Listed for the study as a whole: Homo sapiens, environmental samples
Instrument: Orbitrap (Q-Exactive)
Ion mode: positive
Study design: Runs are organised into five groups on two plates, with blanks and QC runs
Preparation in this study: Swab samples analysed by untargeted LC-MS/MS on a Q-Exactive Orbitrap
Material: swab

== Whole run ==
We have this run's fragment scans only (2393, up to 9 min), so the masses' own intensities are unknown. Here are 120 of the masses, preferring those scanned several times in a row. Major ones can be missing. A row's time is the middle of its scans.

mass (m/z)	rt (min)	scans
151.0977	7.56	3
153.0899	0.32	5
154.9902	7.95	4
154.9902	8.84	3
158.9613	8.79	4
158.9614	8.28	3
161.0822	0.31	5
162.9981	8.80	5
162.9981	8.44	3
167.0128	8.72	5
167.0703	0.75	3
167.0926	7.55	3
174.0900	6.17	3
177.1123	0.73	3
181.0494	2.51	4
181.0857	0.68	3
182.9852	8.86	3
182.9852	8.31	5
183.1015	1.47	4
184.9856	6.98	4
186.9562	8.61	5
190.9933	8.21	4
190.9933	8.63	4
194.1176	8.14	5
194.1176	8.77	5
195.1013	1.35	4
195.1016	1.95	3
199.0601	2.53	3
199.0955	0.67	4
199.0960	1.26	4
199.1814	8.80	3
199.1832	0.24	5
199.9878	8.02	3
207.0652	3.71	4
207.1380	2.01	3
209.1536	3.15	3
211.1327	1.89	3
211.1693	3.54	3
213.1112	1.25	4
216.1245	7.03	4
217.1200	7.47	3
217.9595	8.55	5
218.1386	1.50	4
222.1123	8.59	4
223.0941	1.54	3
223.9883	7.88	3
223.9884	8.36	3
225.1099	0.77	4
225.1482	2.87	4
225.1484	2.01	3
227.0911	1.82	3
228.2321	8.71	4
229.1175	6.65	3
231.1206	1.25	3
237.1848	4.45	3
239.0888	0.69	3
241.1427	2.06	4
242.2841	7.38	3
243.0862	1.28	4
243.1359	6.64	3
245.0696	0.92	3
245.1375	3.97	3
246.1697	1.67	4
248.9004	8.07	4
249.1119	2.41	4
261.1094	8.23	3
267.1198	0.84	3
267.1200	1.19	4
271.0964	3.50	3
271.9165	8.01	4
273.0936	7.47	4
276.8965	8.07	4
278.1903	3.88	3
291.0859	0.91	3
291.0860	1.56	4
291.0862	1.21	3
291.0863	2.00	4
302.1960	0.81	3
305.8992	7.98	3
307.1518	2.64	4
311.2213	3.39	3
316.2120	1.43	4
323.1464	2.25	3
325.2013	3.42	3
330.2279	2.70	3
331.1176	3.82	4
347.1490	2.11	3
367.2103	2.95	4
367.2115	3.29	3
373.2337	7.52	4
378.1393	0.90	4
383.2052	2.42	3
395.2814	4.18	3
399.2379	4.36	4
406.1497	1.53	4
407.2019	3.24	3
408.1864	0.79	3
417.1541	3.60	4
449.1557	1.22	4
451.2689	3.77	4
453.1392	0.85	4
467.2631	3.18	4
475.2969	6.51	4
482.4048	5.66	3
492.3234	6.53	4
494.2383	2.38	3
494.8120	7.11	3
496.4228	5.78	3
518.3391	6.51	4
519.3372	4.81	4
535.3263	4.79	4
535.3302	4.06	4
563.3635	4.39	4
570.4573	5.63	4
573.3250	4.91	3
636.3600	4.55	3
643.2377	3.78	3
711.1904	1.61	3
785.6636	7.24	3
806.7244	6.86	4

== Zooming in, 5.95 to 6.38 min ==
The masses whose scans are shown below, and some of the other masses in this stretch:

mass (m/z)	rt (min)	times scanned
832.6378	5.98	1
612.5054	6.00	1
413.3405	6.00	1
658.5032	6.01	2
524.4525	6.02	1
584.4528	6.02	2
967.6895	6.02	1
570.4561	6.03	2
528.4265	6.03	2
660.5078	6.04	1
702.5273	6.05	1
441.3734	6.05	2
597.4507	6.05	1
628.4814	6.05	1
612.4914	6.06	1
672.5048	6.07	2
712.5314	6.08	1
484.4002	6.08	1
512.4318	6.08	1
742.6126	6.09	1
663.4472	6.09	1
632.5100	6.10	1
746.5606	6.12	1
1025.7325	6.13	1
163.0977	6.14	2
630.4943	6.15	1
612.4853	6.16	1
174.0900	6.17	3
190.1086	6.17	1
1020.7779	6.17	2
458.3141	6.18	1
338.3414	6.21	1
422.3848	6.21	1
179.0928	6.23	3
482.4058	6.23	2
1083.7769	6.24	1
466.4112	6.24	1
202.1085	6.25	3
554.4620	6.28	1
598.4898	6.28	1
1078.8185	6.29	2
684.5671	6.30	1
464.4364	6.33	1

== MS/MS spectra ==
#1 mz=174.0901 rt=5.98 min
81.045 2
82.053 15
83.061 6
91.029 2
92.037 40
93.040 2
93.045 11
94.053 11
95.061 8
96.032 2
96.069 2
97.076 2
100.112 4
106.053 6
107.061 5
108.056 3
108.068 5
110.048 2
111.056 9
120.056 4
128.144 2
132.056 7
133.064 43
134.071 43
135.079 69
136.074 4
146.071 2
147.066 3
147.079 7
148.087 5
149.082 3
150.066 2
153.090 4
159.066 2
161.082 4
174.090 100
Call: Fragments with one fitting formula: 161.082 C8H9N4+, 107.061 C6H7N2+. No confident formula. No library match.

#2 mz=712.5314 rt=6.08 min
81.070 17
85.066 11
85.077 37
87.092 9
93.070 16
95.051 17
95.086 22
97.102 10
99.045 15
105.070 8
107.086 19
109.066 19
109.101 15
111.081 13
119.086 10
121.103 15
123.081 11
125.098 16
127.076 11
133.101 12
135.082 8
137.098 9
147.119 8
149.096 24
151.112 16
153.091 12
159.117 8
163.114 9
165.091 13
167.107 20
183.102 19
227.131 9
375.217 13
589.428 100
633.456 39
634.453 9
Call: Fragments with one fitting formula: 159.117 C12H15+, 127.076 C7H11O2+, 119.086 C9H11+, 111.081 C7H11O+, 109.101 C8H13+, 107.086 C8H11+, 105.070 C8H9+, 99.045 C5H7O2+, 97.102 C7H13+, 95.086 C7H11+, 93.070 C7H9+, 87.092 C4H11N2+, 85.077 C4H9N2+, 81.070 C6H9+. No confident formula. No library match.

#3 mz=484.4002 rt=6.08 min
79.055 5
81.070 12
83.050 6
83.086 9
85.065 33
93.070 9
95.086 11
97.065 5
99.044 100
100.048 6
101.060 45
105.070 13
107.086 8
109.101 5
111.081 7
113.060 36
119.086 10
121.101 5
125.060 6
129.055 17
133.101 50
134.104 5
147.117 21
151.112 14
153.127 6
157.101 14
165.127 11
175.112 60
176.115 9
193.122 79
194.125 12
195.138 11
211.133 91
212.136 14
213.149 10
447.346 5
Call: Ion C28H54NO5+, likely [M+NH4]+ of C28H50O5; structure open. Estimated probability 0.96.
Peaks:
- 79.055 C6H7+
- 81.070 C6H9+
- 83.050 C5H7O+
- 83.086 C6H11+
- 85.065 C5H9O+
- 93.070 C7H9+
- 95.086 C7H11+
- 97.065 C6H9O+
- 99.044 C5H7O2+
- 101.060 C5H9O2+
- 105.070 C8H9+
- 107.086 C8H11+
- 109.101 C8H13+
- 111.081 C7H11O+
- 113.060 C6H9O2+
- 119.086 C9H11+
- 125.060 C7H9O2+
- 129.055 C6H9O3+
- 147.117 C11H15+
- 151.112 C10H15O+
- 153.127 C10H17O+
- 157.101 C12H13+
- 165.127 C11H17O+
- 175.112 C12H15O+
- 193.122 C12H17O2+
- 195.138 C12H19O2+
- 211.133 C12H19O3+
- 213.149 C12H21O3+

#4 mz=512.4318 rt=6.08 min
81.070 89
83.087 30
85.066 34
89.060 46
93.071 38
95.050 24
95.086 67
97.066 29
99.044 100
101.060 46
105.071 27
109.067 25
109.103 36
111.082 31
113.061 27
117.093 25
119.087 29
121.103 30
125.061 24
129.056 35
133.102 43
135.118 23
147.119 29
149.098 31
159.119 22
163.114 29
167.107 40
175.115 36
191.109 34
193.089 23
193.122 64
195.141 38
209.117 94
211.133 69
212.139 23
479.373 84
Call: Fragments with one fitting formula: 167.107 C10H15O2+, 101.060 C5H9O2+, 99.044 C5H7O2+, 95.086 C7H11+, 93.071 C7H9+, 89.060 C4H9O2+, 81.070 C6H9+. No confident formula. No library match.

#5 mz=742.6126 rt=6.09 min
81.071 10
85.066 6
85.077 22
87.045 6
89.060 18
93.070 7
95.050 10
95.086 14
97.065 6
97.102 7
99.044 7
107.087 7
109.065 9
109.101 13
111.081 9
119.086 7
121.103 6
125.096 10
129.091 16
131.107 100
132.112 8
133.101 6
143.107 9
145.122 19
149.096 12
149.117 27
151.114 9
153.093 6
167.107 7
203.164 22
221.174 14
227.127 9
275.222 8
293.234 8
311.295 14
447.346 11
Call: Fragments with one fitting formula: 149.117 C7H17O3+, 145.122 C8H17O2+, 143.107 C8H15O2+, 131.107 C7H15O2+, 129.091 C7H13O2+, 119.086 C9H11+, 111.081 C7H11O+, 109.101 C8H13+, 109.065 C7H9O+, 99.044 C5H7O2+, 97.102 C7H13+, 97.065 C6H9O+, 95.086 C7H11+, 95.050 C6H7O+, 93.070 C7H9+, 89.060 C4H9O2+, 87.045 C4H7O2+, 85.077 C4H9N2+, 81.071 C6H9+. No confident formula. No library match.

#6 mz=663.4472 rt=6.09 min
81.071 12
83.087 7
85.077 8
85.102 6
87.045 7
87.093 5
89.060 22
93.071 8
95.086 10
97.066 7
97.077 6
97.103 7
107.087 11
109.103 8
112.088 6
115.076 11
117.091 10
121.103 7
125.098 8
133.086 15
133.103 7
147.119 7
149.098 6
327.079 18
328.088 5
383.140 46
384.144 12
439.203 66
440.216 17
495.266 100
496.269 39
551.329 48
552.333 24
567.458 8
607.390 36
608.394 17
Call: Fragments with one fitting formula: 117.091 C6H13O2+, 115.076 C6H11O2+, 95.086 C7H11+, 89.060 C4H9O2+. No confident formula. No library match.

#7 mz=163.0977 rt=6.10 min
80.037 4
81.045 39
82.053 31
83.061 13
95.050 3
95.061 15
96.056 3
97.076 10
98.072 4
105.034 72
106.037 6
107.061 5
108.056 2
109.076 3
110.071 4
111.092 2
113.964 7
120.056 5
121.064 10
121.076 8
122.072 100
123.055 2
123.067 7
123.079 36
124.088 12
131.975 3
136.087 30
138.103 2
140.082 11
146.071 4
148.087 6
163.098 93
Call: The ion is C8H11N4+. Estimated probability 1.00.
Peaks:
- 81.045 C4H5N2+
- 83.061 C4H7N2+
- 95.061 C5H7N2+
- 97.076 C5H9N2+
- 98.072 C4H8N3+
- 107.061 C6H7N2+
- 120.056 C6H6N3+
- 121.076 C7H9N2+
- 122.072 C6H8N3+
- 124.088 C6H10N3+
- 136.087 C7H10N3+
- 163.098 precursor

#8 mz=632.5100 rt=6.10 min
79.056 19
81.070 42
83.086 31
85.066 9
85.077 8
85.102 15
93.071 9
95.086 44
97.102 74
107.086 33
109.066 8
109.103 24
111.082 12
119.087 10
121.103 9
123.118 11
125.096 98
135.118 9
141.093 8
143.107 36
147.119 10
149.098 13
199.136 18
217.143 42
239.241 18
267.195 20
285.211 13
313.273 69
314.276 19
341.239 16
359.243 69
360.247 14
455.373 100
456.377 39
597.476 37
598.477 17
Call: Ion formula probably C35H70NO8+.
Peaks:
- 81.070 C6H9+
- 83.086 C6H11+
- 85.102 C6H13+
- 95.086 C7H11+
- 97.102 C7H13+
- 107.086 C8H11+
- 143.107 C8H15O2+
- 199.136 C14H17N+•
- 217.143 C11H21O4+
- 267.195 C16H27O3+
- 313.273 C19H37O3+
- 359.243 C19H35O6+
- 455.373 C27H51O5+

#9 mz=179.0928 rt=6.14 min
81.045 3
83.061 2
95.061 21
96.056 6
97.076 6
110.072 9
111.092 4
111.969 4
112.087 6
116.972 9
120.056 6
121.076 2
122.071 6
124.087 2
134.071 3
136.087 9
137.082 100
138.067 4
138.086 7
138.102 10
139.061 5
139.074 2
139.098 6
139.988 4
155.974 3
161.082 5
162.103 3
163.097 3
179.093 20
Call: Ion C8H11N4O+, likely [M+H]+ of C8H10N4O; structure open. Estimated probability 0.84.
Peaks:
- 95.061 C5H7N2+
- 96.056 C4H6N3+
- 97.076 C5H9N2+
- 110.072 C5H8N3+
- 111.092 C6H11N2+
- 112.087 C5H10N3+
- 120.056 C6H6N3+
- 122.071 C6H8N3+
- 136.087 C7H10N3+
- 137.082 C6H9N4+
- 139.061 C5H7N4O+
- 161.082 C8H9N4+
- 179.093 precursor

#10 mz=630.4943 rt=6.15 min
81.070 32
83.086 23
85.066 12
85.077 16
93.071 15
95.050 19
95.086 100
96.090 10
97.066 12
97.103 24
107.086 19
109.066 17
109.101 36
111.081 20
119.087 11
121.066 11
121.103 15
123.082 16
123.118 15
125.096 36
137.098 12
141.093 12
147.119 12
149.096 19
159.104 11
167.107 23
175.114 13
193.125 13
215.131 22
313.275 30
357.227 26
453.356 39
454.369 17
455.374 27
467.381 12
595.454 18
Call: The ion is C35H68NO8+. Estimated probability 0.95.
Peaks:
- 81.070 C6H9+
- 83.086 C6H11+
- 95.050 C6H7O+
- 95.086 C7H11+
- 107.086 C8H11+
- 109.101 C8H13+
- 111.081 C7H11O+
- 159.104 C11H13N+•
- 167.107 C10H15O2+
- 215.131 C14H17NO+•
- 313.275 C19H37O3+
- 357.227 C19H33O6+
- 453.356 C27H49O5+
- 455.374 C27H51O5+
- 595.454 C35H63O7+

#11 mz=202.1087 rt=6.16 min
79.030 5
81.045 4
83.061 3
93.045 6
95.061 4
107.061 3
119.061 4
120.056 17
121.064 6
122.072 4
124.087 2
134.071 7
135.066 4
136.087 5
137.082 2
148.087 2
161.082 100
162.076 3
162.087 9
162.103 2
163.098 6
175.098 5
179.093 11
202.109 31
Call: The ion is C10H12N5+. Estimated probability 0.99.
Peaks:
- 79.030 C4H3N2+
- 93.045 C5H5N2+
- 95.061 C5H7N2+
- 120.056 C6H6N3+
- 122.072 C6H8N3+
- 134.071 C7H8N3+
- 136.087 C7H10N3+
- 161.082 C8H9N4+
- 163.098 C8H11N4+
- 175.098 C9H11N4+
- 202.109 precursor

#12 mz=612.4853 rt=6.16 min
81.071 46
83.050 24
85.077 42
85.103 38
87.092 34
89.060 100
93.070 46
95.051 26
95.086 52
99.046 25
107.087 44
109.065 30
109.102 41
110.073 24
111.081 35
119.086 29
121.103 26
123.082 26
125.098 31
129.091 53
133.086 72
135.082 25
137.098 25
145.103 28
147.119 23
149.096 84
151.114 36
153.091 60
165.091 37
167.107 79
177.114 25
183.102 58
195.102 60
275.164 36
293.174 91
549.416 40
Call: Ion formula probably C35H66NO7+. Another ion of the same compound would help confirm this. Estimated probability 0.56.
Peaks:
- 81.071 C6H9+
- 93.070 C7H9+
- 95.086 C7H11+
- 109.065 C7H9O+
- 109.102 C8H13+
- 111.081 C7H11O+
- 119.086 C9H11+
- 129.091 C7H13O2+
- 165.091 C10H13O2+
- 167.107 C10H15O2+
- 183.102 C10H15O3+
- 195.102 C11H15O3+
- 275.164 C17H23O3+
- 293.174 C17H25O4+
- 549.416 C33H57O6+

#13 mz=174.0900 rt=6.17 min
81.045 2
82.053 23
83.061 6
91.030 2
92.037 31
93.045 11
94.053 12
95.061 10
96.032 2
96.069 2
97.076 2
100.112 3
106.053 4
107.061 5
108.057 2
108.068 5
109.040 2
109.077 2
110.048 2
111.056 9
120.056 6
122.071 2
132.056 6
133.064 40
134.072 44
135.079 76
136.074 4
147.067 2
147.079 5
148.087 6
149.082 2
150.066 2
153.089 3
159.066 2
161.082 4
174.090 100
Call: Fragments with one fitting formula: 161.082 C8H9N4+, 132.056 C7H6N3+, 120.056 C6H6N3+, 107.061 C6H7N2+, 95.061 C5H7N2+. No confident formula. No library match.

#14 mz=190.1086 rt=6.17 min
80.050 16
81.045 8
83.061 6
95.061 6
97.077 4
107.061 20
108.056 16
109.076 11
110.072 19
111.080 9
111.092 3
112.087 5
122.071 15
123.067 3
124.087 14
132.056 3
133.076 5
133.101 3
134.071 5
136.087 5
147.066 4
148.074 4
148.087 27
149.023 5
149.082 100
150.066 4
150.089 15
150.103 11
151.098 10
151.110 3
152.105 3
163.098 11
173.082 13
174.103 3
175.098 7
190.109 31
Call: The ion is C9H12N5+. Estimated probability 0.97.
Peaks:
- 80.050 C5H6N+
- 81.045 C4H5N2+
- 83.061 C4H7N2+
- 95.061 C5H7N2+
- 107.061 C6H7N2+
- 108.056 C5H6N3+
- 109.076 C6H9N2+
- 110.072 C5H8N3+
- 112.087 C5H10N3+
- 122.071 C6H8N3+
- 124.087 C6H10N3+
- 133.076 C8H9N2+
- 134.071 C7H8N3+
- 136.087 C7H10N3+
- 148.087 C8H10N3+
- 149.082 C7H9N4+
- 150.089 C7H10N4+•
- 150.103 C8H12N3+
- 151.098 C7H11N4+
- 163.098 C8H11N4+
- 173.082 C9H9N4+
- 190.109 precursor

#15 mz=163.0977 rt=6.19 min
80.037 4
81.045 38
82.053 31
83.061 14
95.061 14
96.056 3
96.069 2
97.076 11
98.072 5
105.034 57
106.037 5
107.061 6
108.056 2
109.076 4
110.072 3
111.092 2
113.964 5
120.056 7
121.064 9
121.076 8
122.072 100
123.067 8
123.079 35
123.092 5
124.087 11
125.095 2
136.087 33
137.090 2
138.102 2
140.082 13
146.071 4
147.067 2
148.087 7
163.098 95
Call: The ion is C8H11N4+. Estimated probability 1.00.
Peaks:
- 81.045 C4H5N2+
- 83.061 C4H7N2+
- 95.061 C5H7N2+
- 97.076 C5H9N2+
- 98.072 C4H8N3+
- 107.061 C6H7N2+
- 109.076 C6H9N2+
- 120.056 C6H6N3+
- 121.076 C7H9N2+
- 122.072 C6H8N3+
- 124.087 C6H10N3+
- 136.087 C7H10N3+
- 146.071 C8H8N3+
- 163.098 precursor

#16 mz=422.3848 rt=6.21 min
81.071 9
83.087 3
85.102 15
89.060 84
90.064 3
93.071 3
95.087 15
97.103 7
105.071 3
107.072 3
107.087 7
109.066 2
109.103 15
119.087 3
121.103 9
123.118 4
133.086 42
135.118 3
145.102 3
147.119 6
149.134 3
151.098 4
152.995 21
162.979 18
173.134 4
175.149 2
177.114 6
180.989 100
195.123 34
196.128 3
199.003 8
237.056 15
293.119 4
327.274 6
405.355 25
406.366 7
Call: Ion formula probably C23H52NO5+.

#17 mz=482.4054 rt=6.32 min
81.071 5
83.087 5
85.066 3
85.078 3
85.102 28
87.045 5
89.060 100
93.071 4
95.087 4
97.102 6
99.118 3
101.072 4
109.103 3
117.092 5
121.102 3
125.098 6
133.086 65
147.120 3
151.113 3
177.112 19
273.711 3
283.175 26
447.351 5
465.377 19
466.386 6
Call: Ion C25H56NO7+, likely [M+NH4]+ of C25H52O7; structure open. Estimated probability 0.97.
Peaks:
- 85.102 C6H13+
- 95.087 C7H11+
- 97.102 C7H13+
- 117.092 C6H13O2+
- 283.175 C12H27O7+
- 465.377 C25H53O7+

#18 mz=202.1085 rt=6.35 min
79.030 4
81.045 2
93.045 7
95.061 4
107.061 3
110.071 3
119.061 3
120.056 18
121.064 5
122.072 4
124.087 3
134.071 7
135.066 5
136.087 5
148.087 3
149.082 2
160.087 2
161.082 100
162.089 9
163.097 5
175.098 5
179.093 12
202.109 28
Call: The ion is C10H12N5+. Estimated probability 0.99.
Peaks:
- 79.030 C4H3N2+
- 93.045 C5H5N2+
- 95.061 C5H7N2+
- 120.056 C6H6N3+
- 122.072 C6H8N3+
- 134.071 C7H8N3+
- 136.087 C7H10N3+
- 161.082 C8H9N4+
- 163.097 C8H11N4+
- 175.098 C9H11N4+
- 202.109 precursor

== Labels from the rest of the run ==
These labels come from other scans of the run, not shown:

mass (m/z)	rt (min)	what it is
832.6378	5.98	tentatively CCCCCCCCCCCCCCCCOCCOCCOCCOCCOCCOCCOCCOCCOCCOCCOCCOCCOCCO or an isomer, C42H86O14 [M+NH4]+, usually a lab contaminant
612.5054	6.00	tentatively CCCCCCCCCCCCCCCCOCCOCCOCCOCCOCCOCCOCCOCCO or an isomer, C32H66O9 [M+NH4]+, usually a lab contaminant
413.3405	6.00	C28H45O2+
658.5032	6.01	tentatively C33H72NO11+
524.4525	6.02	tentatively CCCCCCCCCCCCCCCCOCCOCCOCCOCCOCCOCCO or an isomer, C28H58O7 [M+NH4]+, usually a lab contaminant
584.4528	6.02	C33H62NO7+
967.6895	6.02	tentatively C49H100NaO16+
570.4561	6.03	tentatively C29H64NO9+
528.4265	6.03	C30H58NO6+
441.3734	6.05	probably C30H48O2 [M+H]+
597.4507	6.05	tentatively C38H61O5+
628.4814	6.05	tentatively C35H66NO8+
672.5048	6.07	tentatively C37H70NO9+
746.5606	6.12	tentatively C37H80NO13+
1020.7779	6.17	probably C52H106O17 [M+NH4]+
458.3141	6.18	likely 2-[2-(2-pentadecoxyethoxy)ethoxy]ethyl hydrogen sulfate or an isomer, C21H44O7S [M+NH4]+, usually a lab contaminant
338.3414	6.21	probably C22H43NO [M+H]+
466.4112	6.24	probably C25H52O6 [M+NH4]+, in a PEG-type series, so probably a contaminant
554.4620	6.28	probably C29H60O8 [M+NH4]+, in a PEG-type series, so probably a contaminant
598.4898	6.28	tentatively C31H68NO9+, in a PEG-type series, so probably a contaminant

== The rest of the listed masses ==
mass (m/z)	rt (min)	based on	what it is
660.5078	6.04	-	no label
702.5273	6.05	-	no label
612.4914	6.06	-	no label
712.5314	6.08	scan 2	no label
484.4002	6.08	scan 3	probably C28H50O5 [M+NH4]+
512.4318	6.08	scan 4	no label
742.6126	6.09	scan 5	no label
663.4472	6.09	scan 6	no label
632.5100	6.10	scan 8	tentatively C35H70NO8+
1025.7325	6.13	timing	probably [M+Na]+ of the molecule that gives 1020.7779 (C52H106O17)
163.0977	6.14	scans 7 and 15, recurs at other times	C8H11N4+ (perhaps background, or a peak's tail)
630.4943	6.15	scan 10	C35H68NO8+
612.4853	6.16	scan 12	tentatively C35H66NO7+
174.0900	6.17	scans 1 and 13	no label
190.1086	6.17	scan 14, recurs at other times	C9H12N5+ (perhaps background, or a peak's tail)
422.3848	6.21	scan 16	tentatively C23H52NO5+, in a PEG-type series, so probably a contaminant
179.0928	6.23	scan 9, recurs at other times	probably C8H10N4O [M+H]+ (perhaps background, or a peak's tail)
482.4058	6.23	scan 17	probably C25H52O7 [M+NH4]+
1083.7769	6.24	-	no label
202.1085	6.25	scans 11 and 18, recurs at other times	C10H12N5+ (perhaps background, or a peak's tail)
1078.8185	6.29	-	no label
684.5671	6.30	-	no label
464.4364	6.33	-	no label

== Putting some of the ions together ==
- At 6.17 min, 2 masses probably come from one molecule, C52H106O17: 1020.7779 [M+NH4]+ and 1025.7325 [M+Na]+.